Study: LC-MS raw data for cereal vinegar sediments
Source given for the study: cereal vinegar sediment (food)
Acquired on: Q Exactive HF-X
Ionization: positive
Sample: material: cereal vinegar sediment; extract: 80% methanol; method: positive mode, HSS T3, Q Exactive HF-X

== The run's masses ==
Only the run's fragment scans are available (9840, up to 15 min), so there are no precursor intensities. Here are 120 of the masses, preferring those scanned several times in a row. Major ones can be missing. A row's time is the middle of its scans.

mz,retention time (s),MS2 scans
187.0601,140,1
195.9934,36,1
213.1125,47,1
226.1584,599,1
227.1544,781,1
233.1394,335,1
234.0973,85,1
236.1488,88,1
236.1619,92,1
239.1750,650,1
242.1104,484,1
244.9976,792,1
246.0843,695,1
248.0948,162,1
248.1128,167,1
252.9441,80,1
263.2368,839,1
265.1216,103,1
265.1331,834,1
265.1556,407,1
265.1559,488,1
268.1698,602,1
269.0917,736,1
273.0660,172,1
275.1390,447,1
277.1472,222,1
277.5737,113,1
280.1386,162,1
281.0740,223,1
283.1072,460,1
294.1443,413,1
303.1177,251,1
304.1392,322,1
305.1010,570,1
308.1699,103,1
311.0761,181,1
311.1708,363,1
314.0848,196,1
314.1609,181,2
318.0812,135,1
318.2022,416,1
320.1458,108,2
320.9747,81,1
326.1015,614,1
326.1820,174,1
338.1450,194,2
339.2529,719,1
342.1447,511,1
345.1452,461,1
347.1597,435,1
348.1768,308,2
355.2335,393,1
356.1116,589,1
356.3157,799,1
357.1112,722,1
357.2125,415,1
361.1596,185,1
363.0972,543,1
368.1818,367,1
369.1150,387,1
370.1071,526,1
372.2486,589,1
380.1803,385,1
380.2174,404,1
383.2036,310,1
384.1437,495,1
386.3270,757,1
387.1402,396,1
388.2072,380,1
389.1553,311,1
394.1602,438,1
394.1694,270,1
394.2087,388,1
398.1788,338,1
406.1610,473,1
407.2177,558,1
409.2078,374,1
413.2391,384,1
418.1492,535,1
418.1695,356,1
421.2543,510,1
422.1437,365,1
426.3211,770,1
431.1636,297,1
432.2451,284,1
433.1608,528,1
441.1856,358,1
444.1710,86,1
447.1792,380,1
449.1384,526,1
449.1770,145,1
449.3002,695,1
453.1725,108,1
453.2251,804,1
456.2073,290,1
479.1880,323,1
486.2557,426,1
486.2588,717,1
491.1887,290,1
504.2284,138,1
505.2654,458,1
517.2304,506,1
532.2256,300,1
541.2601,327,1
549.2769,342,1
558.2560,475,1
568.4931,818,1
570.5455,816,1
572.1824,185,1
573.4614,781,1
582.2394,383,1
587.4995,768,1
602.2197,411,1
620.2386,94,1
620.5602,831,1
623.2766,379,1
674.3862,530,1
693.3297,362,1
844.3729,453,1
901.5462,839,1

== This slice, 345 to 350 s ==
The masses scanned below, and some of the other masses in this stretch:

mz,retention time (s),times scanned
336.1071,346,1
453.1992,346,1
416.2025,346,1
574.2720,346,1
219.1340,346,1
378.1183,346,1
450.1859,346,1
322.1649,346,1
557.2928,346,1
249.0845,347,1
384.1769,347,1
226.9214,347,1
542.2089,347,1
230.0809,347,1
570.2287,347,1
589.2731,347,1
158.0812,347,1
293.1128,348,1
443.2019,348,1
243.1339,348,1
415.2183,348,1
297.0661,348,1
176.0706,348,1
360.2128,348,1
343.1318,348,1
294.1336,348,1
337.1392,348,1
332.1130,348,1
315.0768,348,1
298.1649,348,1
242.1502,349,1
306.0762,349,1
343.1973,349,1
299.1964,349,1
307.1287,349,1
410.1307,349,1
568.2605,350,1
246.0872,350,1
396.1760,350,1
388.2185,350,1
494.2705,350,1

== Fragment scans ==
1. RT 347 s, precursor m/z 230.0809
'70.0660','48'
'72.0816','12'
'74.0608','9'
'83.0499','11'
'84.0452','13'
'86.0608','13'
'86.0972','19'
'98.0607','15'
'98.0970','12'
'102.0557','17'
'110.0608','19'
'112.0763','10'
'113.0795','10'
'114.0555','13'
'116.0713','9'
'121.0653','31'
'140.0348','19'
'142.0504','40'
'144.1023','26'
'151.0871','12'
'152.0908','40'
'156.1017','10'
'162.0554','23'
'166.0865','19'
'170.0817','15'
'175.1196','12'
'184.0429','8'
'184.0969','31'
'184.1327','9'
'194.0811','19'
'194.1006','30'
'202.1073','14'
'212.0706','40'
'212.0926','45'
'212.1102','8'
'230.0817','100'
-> Tentative composition C13H12NO3+.

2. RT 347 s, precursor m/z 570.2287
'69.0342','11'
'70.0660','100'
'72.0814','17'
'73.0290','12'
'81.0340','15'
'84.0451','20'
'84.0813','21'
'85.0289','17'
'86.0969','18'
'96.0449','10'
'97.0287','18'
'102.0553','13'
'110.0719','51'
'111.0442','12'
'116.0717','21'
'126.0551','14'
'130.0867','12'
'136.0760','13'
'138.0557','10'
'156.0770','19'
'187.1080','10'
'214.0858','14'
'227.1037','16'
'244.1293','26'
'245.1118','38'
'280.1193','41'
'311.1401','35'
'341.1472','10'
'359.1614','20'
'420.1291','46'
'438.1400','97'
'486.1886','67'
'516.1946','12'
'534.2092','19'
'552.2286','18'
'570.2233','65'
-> Mass differences fit 2 H2O to 534.2092. By mass alone: 156.0770 C6H10N3O2+, 138.0557 C7H8NO2+, 136.0760 C8H10NO+, 130.0867 C6H12NO2+, 126.0551 C6H8NO2+, 116.0717 C5H10NO2+, 111.0442 C6H7O2+, 110.0719 C5H8N3+, 102.0553 C4H8NO2+, 97.0287 C5H5O2+, 96.0449 C5H6NO+, 86.0969 C5H12N+, 85.0289 C4H5O2+, 84.0813 C5H10N+, 84.0451 C4H6NO+, 81.0340 C5H5O+, 73.0290 C3H5O2+, 72.0814 C4H10N+, 70.0660 C4H8N+, 69.0342 C4H5O+. Possible markers: 110.0719 (histidine immonium), 86.0969 (leucine or isoleucine immonium), 84.0813 (lysine or pipecolate immonium). Tentative formulas, best first: C17H40N5O14S+ 0.16. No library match.

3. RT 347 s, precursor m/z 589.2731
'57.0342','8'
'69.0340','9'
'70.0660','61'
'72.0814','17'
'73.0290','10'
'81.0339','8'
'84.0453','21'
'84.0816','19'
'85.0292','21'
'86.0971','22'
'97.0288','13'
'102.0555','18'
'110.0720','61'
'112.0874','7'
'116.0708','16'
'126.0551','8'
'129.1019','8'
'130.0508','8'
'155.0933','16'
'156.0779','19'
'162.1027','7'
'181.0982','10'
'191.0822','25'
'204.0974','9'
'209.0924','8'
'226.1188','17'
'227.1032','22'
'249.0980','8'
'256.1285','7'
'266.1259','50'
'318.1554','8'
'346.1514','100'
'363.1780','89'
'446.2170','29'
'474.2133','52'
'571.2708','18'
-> Ion C26H37N8O8+, likely [M+H]+ of C26H36N8O8; structure open.
Peak formulas, by exact mass:
m/z 57.0342 C3H5O+
m/z 69.0340 C4H5O+
m/z 70.0660 C4H8N+
m/z 72.0814 C4H10N+
m/z 73.0290 C3H5O2+
m/z 81.0339 C5H5O+
m/z 84.0453 C4H6NO+
m/z 84.0816 C5H10N+
m/z 85.0292 C4H5O2+
m/z 86.0971 C5H12N+
m/z 97.0288 C5H5O2+
m/z 102.0555 C4H8NO2+
m/z 110.0720 C5H8N3+
m/z 112.0874 C5H10N3+
m/z 116.0708 C5H10NO2+
m/z 126.0551 C6H8NO2+
m/z 130.0508 C5H8NO3+
m/z 155.0933 C6H11N4O+
m/z 156.0779 C6H10N3O2+
m/z 162.1027 C9H12N3+
m/z 181.0982 C9H13N2O2+
m/z 191.0822 C10H11N2O2+
m/z 209.0924 C10H13N2O3+
m/z 226.1188 C10H16N3O3+
m/z 227.1032 C10H15N2O4+
m/z 249.0980 C10H17O7+
m/z 266.1259 C11H16N5O3+
m/z 318.1554 C14H24NO7+
m/z 446.2170 C20H28N7O5+
Chance of each structure for C26H36N8O8 [M+H]+:
NC(=O)CCC(NC(=O)C(Cc1cnc[nH]1)NC(=O)C1CCCN1C(=O)C1CCC(=O)N1)C(=O)N1CCCC1C(=O)O (in silico) (0.14)
not listed (0.86)

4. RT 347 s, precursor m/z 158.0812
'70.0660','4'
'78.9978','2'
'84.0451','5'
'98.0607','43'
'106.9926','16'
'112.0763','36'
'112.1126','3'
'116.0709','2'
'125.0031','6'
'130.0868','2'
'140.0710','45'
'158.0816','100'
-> Ion C7H12NO3+, likely [M+H]+ of C7H11NO3; structure open.
Peak formulas, by exact mass:
m/z 70.0660 C4H8N+ loss of C3H4O3
m/z 84.0451 C4H6NO+ loss of C3H6O2
m/z 98.0607 C5H8NO+ loss of C2H4O2
m/z 112.0763 C6H10NO+ loss of CH2O2
m/z 116.0709 C5H10NO2+ loss of C2H2O
m/z 130.0868 C6H12NO2+ loss of CO
m/z 140.0710 C7H10NO2+ loss of H2O
m/z 158.0816 C7H12NO3+ (precursor)

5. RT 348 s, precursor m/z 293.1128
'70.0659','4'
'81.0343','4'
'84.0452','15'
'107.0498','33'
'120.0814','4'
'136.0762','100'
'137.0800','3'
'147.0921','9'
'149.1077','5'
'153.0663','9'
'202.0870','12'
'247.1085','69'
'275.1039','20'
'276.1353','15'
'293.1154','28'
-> Ion C14H17N2O5+, likely [M+H]+ of C14H16N2O5; structure open. Likely class: Carboxylic acids and derivatives.
Peak formulas, by exact mass:
m/z 70.0659 C4H8N+
m/z 81.0343 C5H5O+
m/z 84.0452 C4H6NO+
m/z 107.0498 C7H7O+
m/z 136.0762 C8H10NO+
m/z 147.0921 C9H11N2+
m/z 149.1077 C9H13N2+
m/z 153.0663 C7H9N2O2+
m/z 202.0870 C12H12NO2+ loss of C2H5NO3
m/z 247.1085 C13H15N2O3+ loss of CH2O2
m/z 275.1039 C14H15N2O4+ loss of H2O
m/z 293.1154 C14H17N2O5+ (precursor)
Chance of each structure:
O=C(O)CCC1NC(=O)C(Cc2ccc(O)cc2)NC1=O as [M+H]+ (in silico) (0.16)
alpha-Glutamyl-Tyrosine, NC(CCC(=O)O)C(=O)NC(Cc1ccc(O)cc1)C(=O)O as [M+H-H2O]+ (0.05)
not listed (0.79)

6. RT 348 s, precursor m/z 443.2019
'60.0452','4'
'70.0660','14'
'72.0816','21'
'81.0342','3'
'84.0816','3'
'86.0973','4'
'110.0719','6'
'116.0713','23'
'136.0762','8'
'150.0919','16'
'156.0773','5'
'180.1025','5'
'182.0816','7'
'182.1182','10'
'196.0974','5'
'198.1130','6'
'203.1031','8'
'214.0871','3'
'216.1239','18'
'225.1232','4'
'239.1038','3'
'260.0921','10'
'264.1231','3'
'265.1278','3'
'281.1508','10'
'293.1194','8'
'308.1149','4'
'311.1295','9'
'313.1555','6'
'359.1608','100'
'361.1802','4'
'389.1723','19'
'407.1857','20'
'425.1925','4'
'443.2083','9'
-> Ion C20H31N2O9+, likely [M+H]+ of C20H30N2O9; structure open.
Peak formulas, by exact mass:
m/z 70.0660 C4H8N+
m/z 72.0816 C4H10N+
m/z 86.0973 C5H12N+
m/z 116.0713 C5H10NO2+
m/z 136.0762 C8H10NO+
m/z 150.0919 C9H12NO+
m/z 180.1025 C10H14NO2+
m/z 182.0816 C9H12NO3+
m/z 182.1182 C10H16NO2+
m/z 196.0974 C10H14NO3+
m/z 198.1130 C10H16NO3+
m/z 203.1031 C8H15N2O4+
m/z 216.1239 C10H18NO4+
m/z 281.1508 C14H21N2O4+
m/z 293.1194 C19H17O3+
m/z 308.1149 C15H18NO6+
m/z 311.1295 C19H19O4+
m/z 313.1555 C18H21N2O3+
m/z 359.1608 C19H23N2O5+
m/z 389.1723 C20H25N2O6+ loss of 3 H2O
m/z 443.2083 C20H31N2O9+ (precursor)
Chance of each structure for C20H30N2O9 [M+H]+:
CC(C)C(NCC1(O)OCC(O)C(O)C1O)C(=O)NC(Cc1ccc(O)cc1)C(=O)O (0.10)
CC(C)C(NCC(=O)C(O)C(O)C(O)CO)C(=O)NC(Cc1ccc(O)cc1)C(=O)O (in silico) (0.06)
not listed (0.84)

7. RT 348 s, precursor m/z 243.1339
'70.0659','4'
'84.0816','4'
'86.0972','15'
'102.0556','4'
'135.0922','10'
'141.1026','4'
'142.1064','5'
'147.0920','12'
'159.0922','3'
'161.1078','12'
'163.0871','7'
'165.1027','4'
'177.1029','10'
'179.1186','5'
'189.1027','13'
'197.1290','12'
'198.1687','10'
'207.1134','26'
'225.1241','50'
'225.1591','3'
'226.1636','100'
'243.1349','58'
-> Ion C11H19N2O4+, likely [M+H]+ of C11H18N2O4; structure open.
Peak formulas, by exact mass:
m/z 70.0659 C4H8N+
m/z 86.0972 C5H12N+
m/z 135.0922 C8H11N2+
m/z 141.1026 C7H13N2O+
m/z 147.0920 C9H11N2+
m/z 161.1078 C10H13N2+
m/z 163.0871 C9H11N2O+
m/z 177.1029 C10H13N2O+
m/z 179.1186 C10H15N2O+ loss of CH2O2 + H2O
m/z 189.1027 C11H13N2O+ loss of 3 H2O
m/z 197.1290 C10H17N2O2+ loss of CH2O2
m/z 207.1134 C11H15N2O2+ loss of 2 H2O
m/z 225.1241 C11H17N2O3+ loss of H2O
m/z 243.1349 C11H19N2O4+ (precursor)

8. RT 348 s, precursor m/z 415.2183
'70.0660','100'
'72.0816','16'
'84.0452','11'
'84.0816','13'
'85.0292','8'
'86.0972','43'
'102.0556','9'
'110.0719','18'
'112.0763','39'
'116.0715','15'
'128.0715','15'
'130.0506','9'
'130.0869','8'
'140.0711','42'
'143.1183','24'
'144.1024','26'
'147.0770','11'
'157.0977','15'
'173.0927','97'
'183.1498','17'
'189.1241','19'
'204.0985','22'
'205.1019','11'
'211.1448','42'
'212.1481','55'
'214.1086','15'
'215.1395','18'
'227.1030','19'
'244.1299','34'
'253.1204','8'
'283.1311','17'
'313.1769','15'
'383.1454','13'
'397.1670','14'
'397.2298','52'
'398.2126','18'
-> Ion C18H31N4O7+, likely [M+H]+ of C18H30N4O7; structure open.
Peak formulas, by exact mass:
m/z 70.0660 C4H8N+
m/z 72.0816 C4H10N+
m/z 84.0452 C4H6NO+
m/z 84.0816 C5H10N+
m/z 85.0292 C4H5O2+
m/z 86.0972 C5H12N+
m/z 102.0556 C4H8NO2+
m/z 110.0719 C5H8N3+
m/z 112.0763 C6H10NO+
m/z 116.0715 C5H10NO2+
m/z 128.0715 C6H10NO2+
m/z 130.0506 C5H8NO3+
m/z 130.0869 C6H12NO2+
m/z 140.0711 C7H10NO2+
m/z 143.1183 C7H15N2O+
m/z 144.1024 C7H14NO2+
m/z 147.0770 C5H11N2O3+
m/z 157.0977 C7H13N2O2+
m/z 173.0927 C7H13N2O3+
m/z 183.1498 C10H19N2O+
m/z 189.1241 C8H17N2O3+
m/z 204.0985 C7H14N3O4+
m/z 211.1448 C11H19N2O2+
m/z 214.1086 C10H16NO4+
m/z 215.1395 C10H19N2O3+
m/z 227.1030 C10H15N2O4+
m/z 244.1299 C10H18N3O4+
m/z 253.1204 C12H17N2O4+
m/z 283.1311 C13H19N2O5+
m/z 313.1769 C15H25N2O5+

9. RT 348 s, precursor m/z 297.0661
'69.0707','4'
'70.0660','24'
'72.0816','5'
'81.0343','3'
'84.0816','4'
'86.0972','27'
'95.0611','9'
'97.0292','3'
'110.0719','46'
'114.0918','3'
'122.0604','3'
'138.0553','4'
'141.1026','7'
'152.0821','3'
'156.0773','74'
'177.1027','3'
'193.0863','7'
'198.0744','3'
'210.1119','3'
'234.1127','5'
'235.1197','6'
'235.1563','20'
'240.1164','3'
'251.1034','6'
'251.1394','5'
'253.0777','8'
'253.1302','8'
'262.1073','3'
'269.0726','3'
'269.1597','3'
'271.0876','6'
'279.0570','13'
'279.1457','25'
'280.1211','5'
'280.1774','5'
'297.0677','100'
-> Mass differences fit H2O to 279.0570, CO2 to 253.0777. By mass alone: 156.0773 C6H10N3O2+, 110.0719 C5H8N3+, 95.0611 C5H7N2+, 86.0972 C5H12N+, 84.0816 C5H10N+, 72.0816 C4H10N+, 70.0660 C4H8N+, 69.0707 C5H9+. Possible markers: 110.0719 (histidine immonium), 86.0972 (leucine or isoleucine immonium), 70.0660 (proline immonium). No confident formula. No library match.

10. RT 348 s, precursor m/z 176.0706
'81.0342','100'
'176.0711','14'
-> The ion is C10H10NO2+.
Peak formulas, by exact mass:
m/z 81.0342 C5H5O+ loss of C5H5NO
m/z 176.0711 C10H10NO2+ (precursor)

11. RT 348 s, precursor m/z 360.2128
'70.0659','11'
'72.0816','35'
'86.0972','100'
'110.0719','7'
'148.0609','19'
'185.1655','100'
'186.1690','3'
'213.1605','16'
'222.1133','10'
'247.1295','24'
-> Ion C16H30N3O6+, likely [M+H]+ of C16H29N3O6; structure open.
Peak formulas, by exact mass:
m/z 70.0659 C4H8N+
m/z 72.0816 C4H10N+
m/z 86.0972 C5H12N+
m/z 110.0719 C5H8N3+
m/z 148.0609 C5H10NO4+
m/z 185.1655 C10H21N2O+
m/z 213.1605 C11H21N2O2+
m/z 247.1295 C10H19N2O5+
Chance of each structure for C16H29N3O6 [M+H]+:
Leu-Val-Glu, CC(C)CC(N)C(=O)NC(C(=O)NC(CCC(=O)O)C(=O)O)C(C)C (0.18)
Ile-Val-Glu, CCC(C)C(N)C(=O)NC(C(=O)NC(CCC(=O)O)C(=O)O)C(C)C (0.09)
Val-Leu-Glu, CC(C)CC(NC(=O)C(N)C(C)C)C(=O)NC(CCC(=O)O)C(=O)O (0.04)
not listed (0.69)

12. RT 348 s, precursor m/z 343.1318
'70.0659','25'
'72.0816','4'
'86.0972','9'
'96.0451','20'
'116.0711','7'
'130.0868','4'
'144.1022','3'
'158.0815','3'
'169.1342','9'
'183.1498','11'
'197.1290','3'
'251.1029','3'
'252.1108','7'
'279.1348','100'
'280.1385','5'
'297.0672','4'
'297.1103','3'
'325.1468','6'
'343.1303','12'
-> By mass alone: 169.1342 C9H17N2O+, 116.0711 C5H10NO2+, 96.0451 C5H6NO+, 86.0972 C5H12N+, 70.0659 C4H8N+. Possible markers: 70.0659 (proline immonium). Tentative formulas, best first: C15H23N2O5S+ 0.42. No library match.

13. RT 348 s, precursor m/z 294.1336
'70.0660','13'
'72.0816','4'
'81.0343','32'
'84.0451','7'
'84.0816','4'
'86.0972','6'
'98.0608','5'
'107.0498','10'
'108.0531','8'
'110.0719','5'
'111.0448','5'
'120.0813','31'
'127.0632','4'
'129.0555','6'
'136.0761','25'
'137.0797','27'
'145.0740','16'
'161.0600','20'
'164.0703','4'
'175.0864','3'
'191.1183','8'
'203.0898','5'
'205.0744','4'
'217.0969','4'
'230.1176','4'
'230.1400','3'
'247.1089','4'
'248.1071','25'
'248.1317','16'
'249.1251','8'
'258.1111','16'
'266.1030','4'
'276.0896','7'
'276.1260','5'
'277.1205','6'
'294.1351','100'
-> Tentative composition C15H20NO5+.
Peak formulas, by exact mass:
m/z 70.0660 C4H8N+
m/z 72.0816 C4H10N+
m/z 81.0343 C5H5O+
m/z 84.0451 C4H6NO+
m/z 84.0816 C5H10N+
m/z 86.0972 C5H12N+
m/z 98.0608 C5H8NO+
m/z 107.0498 C7H7O+
m/z 111.0448 C6H7O2+
m/z 120.0813 C8H10N+
m/z 129.0555 C6H9O3+
m/z 136.0761 C8H10NO+
m/z 161.0600 C10H9O2+
m/z 205.0744 C11H11NO3+•
m/z 266.1030 C13H16NO5+ loss of C2H4
m/z 294.1351 C15H20NO5+ (precursor)

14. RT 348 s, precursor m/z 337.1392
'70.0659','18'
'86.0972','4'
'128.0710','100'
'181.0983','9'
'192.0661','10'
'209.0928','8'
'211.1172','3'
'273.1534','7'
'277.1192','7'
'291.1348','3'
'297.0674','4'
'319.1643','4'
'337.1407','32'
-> Ion C16H21N2O6+, likely [M+H]+ of C16H20N2O6; structure open.
Peak formulas, by exact mass:
m/z 70.0659 C4H8N+
m/z 86.0972 C5H12N+
m/z 128.0710 C6H10NO2+
m/z 181.0983 C9H13N2O2+
m/z 192.0661 C10H10NO3+
m/z 209.0928 C10H13N2O3+
m/z 277.1192 C14H17N2O4+ loss of C2H4O2
m/z 337.1407 C16H21N2O6+ (precursor)

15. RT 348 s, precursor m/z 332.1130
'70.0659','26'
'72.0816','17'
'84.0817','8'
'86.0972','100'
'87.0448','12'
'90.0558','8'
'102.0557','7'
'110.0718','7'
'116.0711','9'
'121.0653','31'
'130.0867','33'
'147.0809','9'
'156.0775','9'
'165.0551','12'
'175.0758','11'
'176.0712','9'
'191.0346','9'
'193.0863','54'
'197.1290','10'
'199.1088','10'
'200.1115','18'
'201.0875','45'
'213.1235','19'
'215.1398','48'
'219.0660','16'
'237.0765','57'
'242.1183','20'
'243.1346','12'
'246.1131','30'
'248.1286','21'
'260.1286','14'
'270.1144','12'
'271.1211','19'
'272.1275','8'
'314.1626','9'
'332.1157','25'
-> Mass differences fit C3H2O3 to 246.1131. Tentative formulas, best first: C17H18NO6+ 0.72. The first would be C17H17NO6 as [M+H]+. Under C17H18NO6+: peaks explained: 270.1144 C16H16NO3+, 260.1286 C15H18NO3+, 248.1286 C14H18NO3+, 246.1131 C14H16NO3+, 242.1183 C15H16NO2+, 237.0765 C12H13O5+, 219.0660 C12H11O4+, 193.0863 C11H13O3+, 191.0346 C10H7O4+, 176.0712 C10H10NO2+, 175.0758 C11H11O2+, 165.0551 C9H9O3+, 147.0809 C10H11O+, 130.0867 C6H12NO2+, 121.0653 C8H9O+, 116.0711 C5H10NO2+, 102.0557 C4H8NO2+, 90.0558 C3H8NO2+, 87.0448 C4H7O2+, 86.0972 C5H12N+, 84.0817 C5H10N+, 72.0816 C4H10N+, 70.0659 C4H8N+. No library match.

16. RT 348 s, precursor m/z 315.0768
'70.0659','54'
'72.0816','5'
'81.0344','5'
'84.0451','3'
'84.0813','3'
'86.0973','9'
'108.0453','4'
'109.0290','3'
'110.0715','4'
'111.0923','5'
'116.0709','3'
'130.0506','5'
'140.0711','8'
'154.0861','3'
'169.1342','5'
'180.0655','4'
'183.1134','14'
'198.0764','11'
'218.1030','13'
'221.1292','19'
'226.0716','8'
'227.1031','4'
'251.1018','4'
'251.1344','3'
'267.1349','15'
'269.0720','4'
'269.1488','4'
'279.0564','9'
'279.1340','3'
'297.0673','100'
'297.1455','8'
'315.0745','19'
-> Mass differences fit H2O to 297.0673. By mass alone: 140.0711 C7H10NO2+, 130.0506 C5H8NO3+, 72.0816 C4H10N+, 70.0659 C4H8N+. Possible markers: 70.0659 (proline immonium). Tentative formulas, best first: C19H11N2O3+ 0.65. The first would be C19H10N2O3 as [M+H]+. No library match.

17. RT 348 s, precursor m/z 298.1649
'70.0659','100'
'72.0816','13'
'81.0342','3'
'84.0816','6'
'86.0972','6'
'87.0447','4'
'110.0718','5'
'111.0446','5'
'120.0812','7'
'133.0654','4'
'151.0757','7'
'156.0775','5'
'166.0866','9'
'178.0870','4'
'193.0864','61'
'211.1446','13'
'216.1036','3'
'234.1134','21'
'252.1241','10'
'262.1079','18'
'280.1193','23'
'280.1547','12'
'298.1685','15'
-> Tentative composition C15H24NO5+.
Peak formulas, by exact mass:
m/z 70.0659 C4H8N+
m/z 72.0816 C4H10N+
m/z 84.0816 C5H10N+
m/z 86.0972 C5H12N+
m/z 111.0446 C6H7O2+
m/z 120.0812 C8H10N+
m/z 133.0654 C9H9O+
m/z 151.0757 C9H11O2+
m/z 166.0866 C9H12NO2+
m/z 193.0864 C11H13O3+
m/z 234.1134 C13H16NO3+
m/z 252.1241 C13H18NO4+ loss of C2H6O
m/z 280.1547 C15H22NO4+ loss of H2O
m/z 298.1685 C15H24NO5+ (precursor)

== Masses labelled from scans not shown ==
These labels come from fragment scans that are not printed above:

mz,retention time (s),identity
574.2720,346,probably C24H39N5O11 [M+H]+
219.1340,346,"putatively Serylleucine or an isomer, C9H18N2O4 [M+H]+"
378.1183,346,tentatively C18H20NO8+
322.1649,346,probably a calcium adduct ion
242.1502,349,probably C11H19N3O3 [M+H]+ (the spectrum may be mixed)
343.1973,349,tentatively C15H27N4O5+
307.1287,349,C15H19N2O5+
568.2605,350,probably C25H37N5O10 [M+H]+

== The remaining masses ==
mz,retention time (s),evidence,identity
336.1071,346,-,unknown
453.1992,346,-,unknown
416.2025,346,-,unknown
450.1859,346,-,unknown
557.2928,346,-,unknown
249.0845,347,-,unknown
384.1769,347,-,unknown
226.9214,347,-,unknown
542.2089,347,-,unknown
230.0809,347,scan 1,tentatively C13H12NO3+
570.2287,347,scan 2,unknown
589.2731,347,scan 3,probably C26H36N8O8 [M+H]+
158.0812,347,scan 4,probably C7H11NO3 [M+H]+
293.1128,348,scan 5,probably C14H16N2O5 [M+H]+
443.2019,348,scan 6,probably C20H30N2O9 [M+H]+
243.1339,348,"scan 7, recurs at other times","probably C11H18N2O4 [M+H]+ (perhaps background, or a peak's tail)"
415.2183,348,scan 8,probably C18H30N4O7 [M+H]+
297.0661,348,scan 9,unknown
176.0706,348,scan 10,C10H10NO2+
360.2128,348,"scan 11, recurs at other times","probably C16H29N3O6 [M+H]+ (perhaps background, or a peak's tail)"
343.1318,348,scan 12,unknown
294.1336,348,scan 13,tentatively C15H20NO5+
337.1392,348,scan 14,probably C16H20N2O6 [M+H]+
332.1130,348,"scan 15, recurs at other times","unknown (perhaps background, or a peak's tail)"
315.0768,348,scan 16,unknown
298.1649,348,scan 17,tentatively C15H24NO5+
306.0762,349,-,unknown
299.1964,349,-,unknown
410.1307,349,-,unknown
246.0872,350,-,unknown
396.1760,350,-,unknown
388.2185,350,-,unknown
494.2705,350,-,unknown